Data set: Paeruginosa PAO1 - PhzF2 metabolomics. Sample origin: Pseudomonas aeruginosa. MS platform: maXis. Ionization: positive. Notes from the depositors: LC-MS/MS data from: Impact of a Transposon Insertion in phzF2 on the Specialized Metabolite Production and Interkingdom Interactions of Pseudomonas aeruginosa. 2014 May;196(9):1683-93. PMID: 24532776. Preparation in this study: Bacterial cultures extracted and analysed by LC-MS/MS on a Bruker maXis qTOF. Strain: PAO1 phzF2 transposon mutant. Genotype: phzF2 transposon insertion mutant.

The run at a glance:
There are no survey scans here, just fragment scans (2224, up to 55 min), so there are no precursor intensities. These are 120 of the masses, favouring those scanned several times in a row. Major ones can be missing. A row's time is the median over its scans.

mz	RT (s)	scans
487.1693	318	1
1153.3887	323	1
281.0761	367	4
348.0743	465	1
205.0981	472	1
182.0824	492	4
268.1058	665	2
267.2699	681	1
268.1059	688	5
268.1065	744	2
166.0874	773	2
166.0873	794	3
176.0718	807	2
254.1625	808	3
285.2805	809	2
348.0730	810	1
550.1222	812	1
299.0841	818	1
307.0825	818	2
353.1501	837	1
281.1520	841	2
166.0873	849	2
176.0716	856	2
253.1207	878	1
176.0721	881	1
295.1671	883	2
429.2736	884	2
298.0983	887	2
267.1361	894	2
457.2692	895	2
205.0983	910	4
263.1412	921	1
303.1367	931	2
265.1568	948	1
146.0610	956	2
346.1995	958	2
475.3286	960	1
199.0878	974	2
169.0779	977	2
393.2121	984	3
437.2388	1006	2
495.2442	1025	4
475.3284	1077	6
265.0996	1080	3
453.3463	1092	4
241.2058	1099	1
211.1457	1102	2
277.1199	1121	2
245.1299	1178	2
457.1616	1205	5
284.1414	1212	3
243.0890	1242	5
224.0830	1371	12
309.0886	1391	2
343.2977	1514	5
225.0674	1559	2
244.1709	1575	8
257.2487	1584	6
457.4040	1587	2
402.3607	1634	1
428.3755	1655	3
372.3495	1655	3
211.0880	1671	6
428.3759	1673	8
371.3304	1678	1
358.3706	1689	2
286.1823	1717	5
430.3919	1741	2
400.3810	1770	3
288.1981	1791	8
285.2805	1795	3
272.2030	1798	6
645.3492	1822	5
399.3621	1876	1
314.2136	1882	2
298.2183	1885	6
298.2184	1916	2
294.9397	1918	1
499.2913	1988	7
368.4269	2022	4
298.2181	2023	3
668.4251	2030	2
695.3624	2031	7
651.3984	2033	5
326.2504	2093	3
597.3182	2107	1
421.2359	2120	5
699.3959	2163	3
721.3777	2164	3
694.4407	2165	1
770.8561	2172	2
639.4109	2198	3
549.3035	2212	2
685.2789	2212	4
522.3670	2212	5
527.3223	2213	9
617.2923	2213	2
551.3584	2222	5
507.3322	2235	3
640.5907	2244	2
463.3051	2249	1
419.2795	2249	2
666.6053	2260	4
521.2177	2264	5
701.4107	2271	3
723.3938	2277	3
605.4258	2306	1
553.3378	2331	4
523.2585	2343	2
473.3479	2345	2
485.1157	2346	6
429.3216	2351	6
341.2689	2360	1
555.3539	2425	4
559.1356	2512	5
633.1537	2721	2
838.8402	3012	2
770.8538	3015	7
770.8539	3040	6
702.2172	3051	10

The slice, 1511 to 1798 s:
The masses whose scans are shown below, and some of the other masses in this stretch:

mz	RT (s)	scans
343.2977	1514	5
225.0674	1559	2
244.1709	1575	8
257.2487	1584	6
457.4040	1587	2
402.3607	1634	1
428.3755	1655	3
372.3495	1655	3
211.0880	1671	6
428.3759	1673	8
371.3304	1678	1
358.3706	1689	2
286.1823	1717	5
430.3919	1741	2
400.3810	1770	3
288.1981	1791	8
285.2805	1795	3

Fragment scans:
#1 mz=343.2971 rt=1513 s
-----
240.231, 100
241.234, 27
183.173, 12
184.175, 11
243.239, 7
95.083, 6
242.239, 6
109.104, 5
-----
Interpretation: The ion is C19H39N2O3+. A better scan would help confirm this. Estimated probability 0.94.
Fragment ions: 183.173 = C12H23O+; 240.231 = C15H30NO+

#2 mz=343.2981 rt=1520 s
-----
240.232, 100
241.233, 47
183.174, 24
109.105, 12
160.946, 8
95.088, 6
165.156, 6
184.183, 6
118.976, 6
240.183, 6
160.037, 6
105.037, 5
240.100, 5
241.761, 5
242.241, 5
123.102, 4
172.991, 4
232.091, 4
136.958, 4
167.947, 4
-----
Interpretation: The ion is C19H39N2O3+. Estimated probability 0.97. Likely class: Carboxylic acids and derivatives. A better scan would help confirm this.
Fragment ions: 183.174 = C12H23O+; 240.232 = C15H30NO+

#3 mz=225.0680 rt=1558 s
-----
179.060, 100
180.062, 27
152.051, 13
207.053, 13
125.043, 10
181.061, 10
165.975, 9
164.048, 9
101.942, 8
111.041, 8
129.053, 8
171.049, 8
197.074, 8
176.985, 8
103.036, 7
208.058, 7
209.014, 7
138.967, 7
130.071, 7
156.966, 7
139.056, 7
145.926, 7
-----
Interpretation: Tentatively phenazine-1-carboxylic acid, O=C(O)c1cccc2nc3ccccc3nc12 (C13H8N2O2, [M+H]+). Estimated probability 0.56.
Ranked candidates for C13H8N2O2 [M+H]+: 0.56 phenazine-1-carboxylic acid, O=C(O)c1cccc2nc3ccccc3nc12; 0.44 none of these
Fragment ions: 152.051 = C11H6N+ (loss of C2H3NO2); 179.060 = C12H7N2+ (loss of CH2O2); 207.053 = C13H7N2O+ (loss of H2O)

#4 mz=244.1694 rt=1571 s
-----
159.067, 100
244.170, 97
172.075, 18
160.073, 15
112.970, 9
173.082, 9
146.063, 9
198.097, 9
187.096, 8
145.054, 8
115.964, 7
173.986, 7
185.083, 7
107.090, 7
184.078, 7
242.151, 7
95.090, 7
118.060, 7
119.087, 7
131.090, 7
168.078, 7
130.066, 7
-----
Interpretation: Likely formula C16H21NO ([M+H]+, ion C16H22NO+). Estimated probability 0.77. Likely class: Quinolines and derivatives.
Fragment ions: 119.087 = C9H11+; 130.066 = C9H8N+; 172.075 = C11H10NO+ (loss of C5H12); 244.170 = C16H22NO+ precursor

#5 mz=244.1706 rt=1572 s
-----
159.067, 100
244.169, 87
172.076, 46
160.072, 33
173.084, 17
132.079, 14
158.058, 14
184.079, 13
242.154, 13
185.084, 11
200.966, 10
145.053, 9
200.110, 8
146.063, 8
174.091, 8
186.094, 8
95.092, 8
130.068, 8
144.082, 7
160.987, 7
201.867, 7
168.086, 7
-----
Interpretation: Likely formula C16H21NO ([M+H]+, ion C16H22NO+). A better scan would help confirm this. Estimated probability 0.82.
Ranked candidates for C16H21NO [M+H]+: 0.13 HHQ, CCCCCCCc1cc(=O)c2ccccc2[nH]1; 0.05 2-(5-methylhexyl)-1H-quinolin-4-one, CC(C)CCCCc1cc(=O)c2ccccc2[nH]1; 0.82 none of these
Fragment ions: 144.082 = C10H10N+; 172.076 = C11H10NO+ (loss of C5H12); 174.091 = C11H12NO+ (loss of C5H10); 244.169 = C16H22NO+ precursor

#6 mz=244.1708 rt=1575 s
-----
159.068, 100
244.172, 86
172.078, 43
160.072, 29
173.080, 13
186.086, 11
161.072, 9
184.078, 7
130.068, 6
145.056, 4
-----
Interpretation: Likely formula C16H21NO ([M+H]+, ion C16H22NO+). A better scan would help confirm this. Estimated probability 0.82.
Ranked candidates for C16H21NO [M+H]+: 0.13 HHQ, CCCCCCCc1cc(=O)c2ccccc2[nH]1; 0.05 2-(5-methylhexyl)-1H-quinolin-4-one, CC(C)CCCCc1cc(=O)c2ccccc2[nH]1; 0.82 none of these

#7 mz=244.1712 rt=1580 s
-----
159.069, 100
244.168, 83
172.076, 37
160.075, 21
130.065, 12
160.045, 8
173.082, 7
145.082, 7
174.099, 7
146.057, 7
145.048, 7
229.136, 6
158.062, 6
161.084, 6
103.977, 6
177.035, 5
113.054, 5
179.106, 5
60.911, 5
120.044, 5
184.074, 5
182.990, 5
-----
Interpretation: Likely formula C16H21NO ([M+H]+, ion C16H22NO+). A better scan would help confirm this. Estimated probability 0.82.
Ranked candidates for C16H21NO [M+H]+: 0.13 HHQ, CCCCCCCc1cc(=O)c2ccccc2[nH]1; 0.05 2-(5-methylhexyl)-1H-quinolin-4-one, CC(C)CCCCc1cc(=O)c2ccccc2[nH]1; 0.82 none of these
Fragment ions: 120.044 = C7H6NO+; 130.065 = C9H8N+; 160.075 = C10H10NO+ (loss of C6H12); 172.076 = C11H10NO+ (loss of C5H12); 244.168 = C16H22NO+ precursor

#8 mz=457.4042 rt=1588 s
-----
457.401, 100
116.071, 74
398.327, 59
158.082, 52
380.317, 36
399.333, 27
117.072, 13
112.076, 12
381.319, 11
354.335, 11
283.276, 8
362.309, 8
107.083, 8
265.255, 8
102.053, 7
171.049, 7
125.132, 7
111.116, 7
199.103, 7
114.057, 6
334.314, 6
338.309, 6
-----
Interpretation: Ranked ion formulas (unconfirmed): C26H53N2O4+, score 0.20. Neutral losses: C3H9N to 398.327.

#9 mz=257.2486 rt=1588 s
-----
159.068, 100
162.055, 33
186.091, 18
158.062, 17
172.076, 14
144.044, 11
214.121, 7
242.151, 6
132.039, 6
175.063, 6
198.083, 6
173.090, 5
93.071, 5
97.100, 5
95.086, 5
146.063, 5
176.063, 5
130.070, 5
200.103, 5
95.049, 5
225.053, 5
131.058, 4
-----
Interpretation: Not annotated.

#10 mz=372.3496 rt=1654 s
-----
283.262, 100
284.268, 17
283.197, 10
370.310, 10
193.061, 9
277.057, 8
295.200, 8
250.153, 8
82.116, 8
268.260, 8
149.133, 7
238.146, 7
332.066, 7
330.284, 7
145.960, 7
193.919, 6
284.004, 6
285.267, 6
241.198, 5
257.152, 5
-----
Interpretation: Tentative composition C22H46NO3+. Estimated probability 0.65.
Fragment ions: 149.133 = C11H17+; 283.262 = C18H35O2+ (loss of C4H11NO)

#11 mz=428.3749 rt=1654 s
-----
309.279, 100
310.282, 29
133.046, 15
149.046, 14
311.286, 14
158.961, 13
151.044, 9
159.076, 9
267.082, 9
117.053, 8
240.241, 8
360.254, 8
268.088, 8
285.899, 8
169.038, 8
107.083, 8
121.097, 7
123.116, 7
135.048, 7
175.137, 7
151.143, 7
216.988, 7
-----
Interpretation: Tentative composition C25H50NO4+. Estimated probability 0.80.
Fragment ions: 123.116 = C9H15+; 309.279 = C20H37O2+

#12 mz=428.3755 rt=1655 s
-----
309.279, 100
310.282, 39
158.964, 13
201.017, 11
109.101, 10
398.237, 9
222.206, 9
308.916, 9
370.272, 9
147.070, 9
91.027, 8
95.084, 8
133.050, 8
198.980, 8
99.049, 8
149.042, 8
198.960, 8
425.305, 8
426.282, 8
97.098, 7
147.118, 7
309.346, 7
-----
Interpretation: Tentative composition C25H50NO4+. Estimated probability 0.81.
Ranked candidates for C25H50NO4 [M]+: 0.29 CCCCCCCCC=CCCCCCCCC(=O)OCC[N+](C)(CCO)CCO; 0.11 CCCCCCCCC=CCCCCCCCC(=O)OCC[N+](C)(C)CC(O)CO; 0.60 none of these
Fragment ions: 109.101 = C8H13+; 133.050 = C5H9O4+; 147.118 = C11H15+; 309.279 = C20H37O2+

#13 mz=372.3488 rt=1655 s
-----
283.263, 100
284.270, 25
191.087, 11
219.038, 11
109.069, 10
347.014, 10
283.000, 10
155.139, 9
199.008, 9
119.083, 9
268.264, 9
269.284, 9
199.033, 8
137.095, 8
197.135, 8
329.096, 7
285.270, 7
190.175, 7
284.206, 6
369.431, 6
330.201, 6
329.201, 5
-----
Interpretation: Tentative composition C22H46NO3+. Estimated probability 0.75.
Fragment ions: 137.095 = C9H13O+; 268.264 = C17H34NO+; 269.284 = C18H37O+; 283.263 = C18H35O2+ (loss of C4H11NO)

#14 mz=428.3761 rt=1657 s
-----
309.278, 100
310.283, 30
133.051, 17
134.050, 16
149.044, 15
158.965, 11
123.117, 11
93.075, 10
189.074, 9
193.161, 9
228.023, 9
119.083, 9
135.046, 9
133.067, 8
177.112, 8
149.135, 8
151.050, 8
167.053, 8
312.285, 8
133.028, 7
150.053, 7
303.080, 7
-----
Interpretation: Tentative composition C25H50NO4+. Estimated probability 0.68.
Fragment ions: 123.117 = C9H15+; 133.051 = C5H9O4+; 193.161 = C13H21O+; 309.278 = C20H37O2+

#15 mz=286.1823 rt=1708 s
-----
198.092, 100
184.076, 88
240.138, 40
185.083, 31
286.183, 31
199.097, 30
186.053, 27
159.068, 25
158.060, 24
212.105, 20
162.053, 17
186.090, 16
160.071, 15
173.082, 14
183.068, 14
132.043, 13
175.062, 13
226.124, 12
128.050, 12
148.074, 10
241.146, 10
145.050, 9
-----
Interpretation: [M+H]+ of C18H23NO2; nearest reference C(C)CCCC=CCc1c(C)c(O)c2ccccc2[n+]1[O-], or a close isomer.
Fragment ions: 128.050 = C9H6N+; 158.060 = C10H8NO+; 184.076 = C12H10NO+; 186.090 = C12H12NO+; 198.092 = C13H12NO+ (loss of C5H12O); 212.105 = C14H14NO+ (loss of C4H10O); 226.124 = C15H16NO+ (loss of C3H8O); 240.138 = C16H18NO+ (loss of C2H6O); 286.183 = C18H24NO2+ precursor

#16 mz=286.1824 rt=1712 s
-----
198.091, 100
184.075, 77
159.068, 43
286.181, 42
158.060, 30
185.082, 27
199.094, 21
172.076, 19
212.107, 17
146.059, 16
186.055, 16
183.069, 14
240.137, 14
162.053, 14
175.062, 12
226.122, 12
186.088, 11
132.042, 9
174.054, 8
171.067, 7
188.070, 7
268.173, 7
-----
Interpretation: C18H23NO2, [M+H]+, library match (level 2). SMILES CCCCCC=CCc1c(C)c(O)c2ccccc2[n+]1[O-].
Fragment ions: 146.059 = C9H8NO+; 158.060 = C10H8NO+; 172.076 = C11H10NO+; 174.054 = C10H8NO2+; 184.075 = C12H10NO+; 186.055 = C11H8NO2+; 188.070 = C11H10NO2+ (loss of C7H14); 198.091 = C13H12NO+ (loss of C5H12O); 212.107 = C14H14NO+ (loss of C4H10O); 226.122 = C15H16NO+ (loss of C3H8O); 240.137 = C16H18NO+ (loss of C2H6O); 286.181 = C18H24NO2+ precursor

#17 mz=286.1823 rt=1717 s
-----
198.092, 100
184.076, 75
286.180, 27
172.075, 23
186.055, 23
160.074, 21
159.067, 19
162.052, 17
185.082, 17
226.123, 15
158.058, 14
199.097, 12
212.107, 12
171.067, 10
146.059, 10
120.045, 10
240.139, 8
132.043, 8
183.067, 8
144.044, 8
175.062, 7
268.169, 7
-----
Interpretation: Level 2: C18H23NO2 | [M+H]+ | CCCCCC=CCc1c(C)c(O)c2ccccc2[n+]1[O-].
Fragment ions: 120.045 = C7H6NO+; 132.043 = C8H6NO+; 144.044 = C9H6NO+; 146.059 = C9H8NO+; 172.075 = C11H10NO+; 184.076 = C12H10NO+; 186.055 = C11H8NO2+; 198.092 = C13H12NO+ (loss of C5H12O); 212.107 = C14H14NO+ (loss of C4H10O); 226.123 = C15H16NO+ (loss of C3H8O); 240.139 = C16H18NO+ (loss of C2H6O); 268.169 = C18H22NO+ (loss of H2O); 286.180 = C18H24NO2+ precursor

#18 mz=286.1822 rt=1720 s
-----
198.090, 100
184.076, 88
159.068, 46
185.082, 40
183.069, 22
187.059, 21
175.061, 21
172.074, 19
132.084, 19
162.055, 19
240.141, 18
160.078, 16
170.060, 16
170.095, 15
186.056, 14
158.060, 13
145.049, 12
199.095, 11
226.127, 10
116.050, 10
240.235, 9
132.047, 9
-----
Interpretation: Level 3: C18H23NO2 | [M+H]+ | C(CC=CCc1c(C)c(O)c2ccccc2[n+]1[O-])CCC or isomer.
Fragment ions: 116.050 = C8H6N+; 158.060 = C10H8NO+; 162.055 = C9H8NO2+; 184.076 = C12H10NO+; 186.056 = C11H8NO2+; 198.090 = C13H12NO+ (loss of C5H12O)

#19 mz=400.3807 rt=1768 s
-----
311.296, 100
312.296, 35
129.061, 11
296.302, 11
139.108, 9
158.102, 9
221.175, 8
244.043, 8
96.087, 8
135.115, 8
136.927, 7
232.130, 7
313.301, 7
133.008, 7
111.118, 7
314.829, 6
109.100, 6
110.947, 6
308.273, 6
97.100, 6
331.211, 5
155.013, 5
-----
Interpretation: Tentative composition C24H50NO3+. Estimated probability 0.78.
Fragment ions: 97.100 = C7H13+; 109.100 = C8H13+; 111.118 = C8H15+; 311.296 = C20H39O2+ (loss of C4H11NO)

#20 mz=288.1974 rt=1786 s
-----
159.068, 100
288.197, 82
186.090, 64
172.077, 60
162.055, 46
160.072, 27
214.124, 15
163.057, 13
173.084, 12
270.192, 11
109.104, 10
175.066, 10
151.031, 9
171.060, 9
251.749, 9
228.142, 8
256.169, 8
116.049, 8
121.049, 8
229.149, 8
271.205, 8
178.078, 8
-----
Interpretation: The ion is C18H26NO2+. Estimated probability 1.00. Likely class: Quinolines and derivatives.
Fragment ions: 116.049 = C8H6N+; 162.055 = C9H8NO2+; 172.077 = C11H10NO+; 186.090 = C12H12NO+; 214.124 = C14H16NO+ (loss of C4H10O); 256.169 = C17H22NO+ (loss of CH4O); 288.197 = C18H26NO2+ precursor

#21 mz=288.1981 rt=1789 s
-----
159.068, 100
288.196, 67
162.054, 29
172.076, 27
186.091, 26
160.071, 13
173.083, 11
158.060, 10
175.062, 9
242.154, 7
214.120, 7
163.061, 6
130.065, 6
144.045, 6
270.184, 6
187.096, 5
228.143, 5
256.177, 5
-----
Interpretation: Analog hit: a known compound | CCCCCCCCCc1c(C)c(O)c2ccccc2[n+]1[O-] | [M+H]+ | delta -14.0157 | -CH2. So [M+H]+ of C18H25NO2. The scaffold is a hypothesis.
Fragment ions: 130.065 = C9H8N+; 144.045 = C9H6NO+; 158.060 = C10H8NO+; 162.054 = C9H8NO2+; 172.076 = C11H10NO+; 186.091 = C12H12NO+; 242.154 = C16H20NO+ (loss of C2H6O); 270.184 = C18H24NO+ (loss of H2O); 288.196 = C18H26NO2+ precursor

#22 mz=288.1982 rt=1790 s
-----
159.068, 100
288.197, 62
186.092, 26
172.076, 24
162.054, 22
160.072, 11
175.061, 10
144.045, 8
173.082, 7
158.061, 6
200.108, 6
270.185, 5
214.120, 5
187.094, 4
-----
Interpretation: The ion is C18H26NO2+. Estimated probability 1.00.
Fragment ions: 144.045 = C9H6NO+; 158.061 = C10H8NO+; 162.054 = C9H8NO2+; 172.076 = C11H10NO+; 186.092 = C12H12NO+; 200.108 = C13H14NO+ (loss of C5H12O); 270.185 = C18H24NO+ (loss of H2O); 288.197 = C18H26NO2+ precursor

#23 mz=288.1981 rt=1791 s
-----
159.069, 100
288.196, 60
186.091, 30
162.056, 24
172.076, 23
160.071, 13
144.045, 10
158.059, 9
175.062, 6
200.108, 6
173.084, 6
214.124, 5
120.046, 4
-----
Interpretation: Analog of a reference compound (CCCCCCCCCc1c(C)c(O)c2ccccc2[n+]1[O-]); mass difference -14.0157, -CH2. So [M+H]+ of C18H25NO2. Most simply one CH2 fewer (demethylated form or lower homolog), position undetermined. The link is tentative.
Fragment ions: 120.046 = C7H6NO+; 144.045 = C9H6NO+; 158.059 = C10H8NO+; 162.056 = C9H8NO2+; 172.076 = C11H10NO+; 186.091 = C12H12NO+; 200.108 = C13H14NO+ (loss of C5H12O); 214.124 = C14H16NO+ (loss of C4H10O); 288.196 = C18H26NO2+ precursor

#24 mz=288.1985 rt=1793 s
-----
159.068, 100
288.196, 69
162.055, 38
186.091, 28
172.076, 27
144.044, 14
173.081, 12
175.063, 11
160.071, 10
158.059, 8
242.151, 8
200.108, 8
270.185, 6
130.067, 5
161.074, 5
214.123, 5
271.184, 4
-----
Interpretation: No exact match. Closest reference: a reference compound, CCCCCCCCCc1c(C)c(O)c2ccccc2[n+]1[O-] ([M+H]+ 302.2115), shifted by -14.0157 (-CH2). So [M+H]+ of C18H25NO2. Treat the relationship as a lead only.
Fragment ions: 144.044 = C9H6NO+; 158.059 = C10H8NO+; 162.055 = C9H8NO2+; 172.076 = C11H10NO+; 186.091 = C12H12NO+; 200.108 = C13H14NO+ (loss of C5H12O); 214.123 = C14H16NO+ (loss of C4H10O); 270.185 = C18H24NO+ (loss of H2O); 288.196 = C18H26NO2+ precursor

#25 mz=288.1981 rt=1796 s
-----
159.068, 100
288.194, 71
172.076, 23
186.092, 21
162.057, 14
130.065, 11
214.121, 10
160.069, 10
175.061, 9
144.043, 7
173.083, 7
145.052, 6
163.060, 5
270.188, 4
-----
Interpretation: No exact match. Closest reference: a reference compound, CCCCCCCCCc1c(C)c(O)c2ccccc2[n+]1[O-] ([M+H]+ 302.2115), shifted by -14.0157 (-CH2). Likely C18H25NO2, observed as [M+H]+. Treat the relationship as a lead only.
Fragment ions: 130.065 = C9H8N+; 144.043 = C9H6NO+; 172.076 = C11H10NO+; 186.092 = C12H12NO+; 214.121 = C14H16NO+ (loss of C4H10O); 270.188 = C18H24NO+ (loss of H2O); 288.194 = C18H26NO2+ precursor

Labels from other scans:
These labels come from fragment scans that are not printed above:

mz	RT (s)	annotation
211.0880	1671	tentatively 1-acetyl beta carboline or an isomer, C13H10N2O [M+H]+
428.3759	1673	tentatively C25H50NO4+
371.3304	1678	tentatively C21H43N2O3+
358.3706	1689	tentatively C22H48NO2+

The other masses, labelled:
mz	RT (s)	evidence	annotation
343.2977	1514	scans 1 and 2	probably C19H39N2O3+
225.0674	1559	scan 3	tentatively phenazine-1-carboxylic acid, C13H8N2O2 [M+H]+
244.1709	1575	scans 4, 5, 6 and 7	probably C16H21NO [M+H]+
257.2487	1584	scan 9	unknown
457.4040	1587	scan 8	unknown
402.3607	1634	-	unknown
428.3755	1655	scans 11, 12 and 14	tentatively C25H50NO4+
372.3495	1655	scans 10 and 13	tentatively C22H46NO3+
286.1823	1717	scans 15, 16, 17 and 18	putatively CCCCCC=CCc1c(C)c(O)c2ccccc2[n+]1[O-], C18H23NO2 [M+H]+
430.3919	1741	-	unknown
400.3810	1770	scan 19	tentatively C24H50NO3+
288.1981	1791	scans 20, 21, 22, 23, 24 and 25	probably C18H25NO2 [M+H]+
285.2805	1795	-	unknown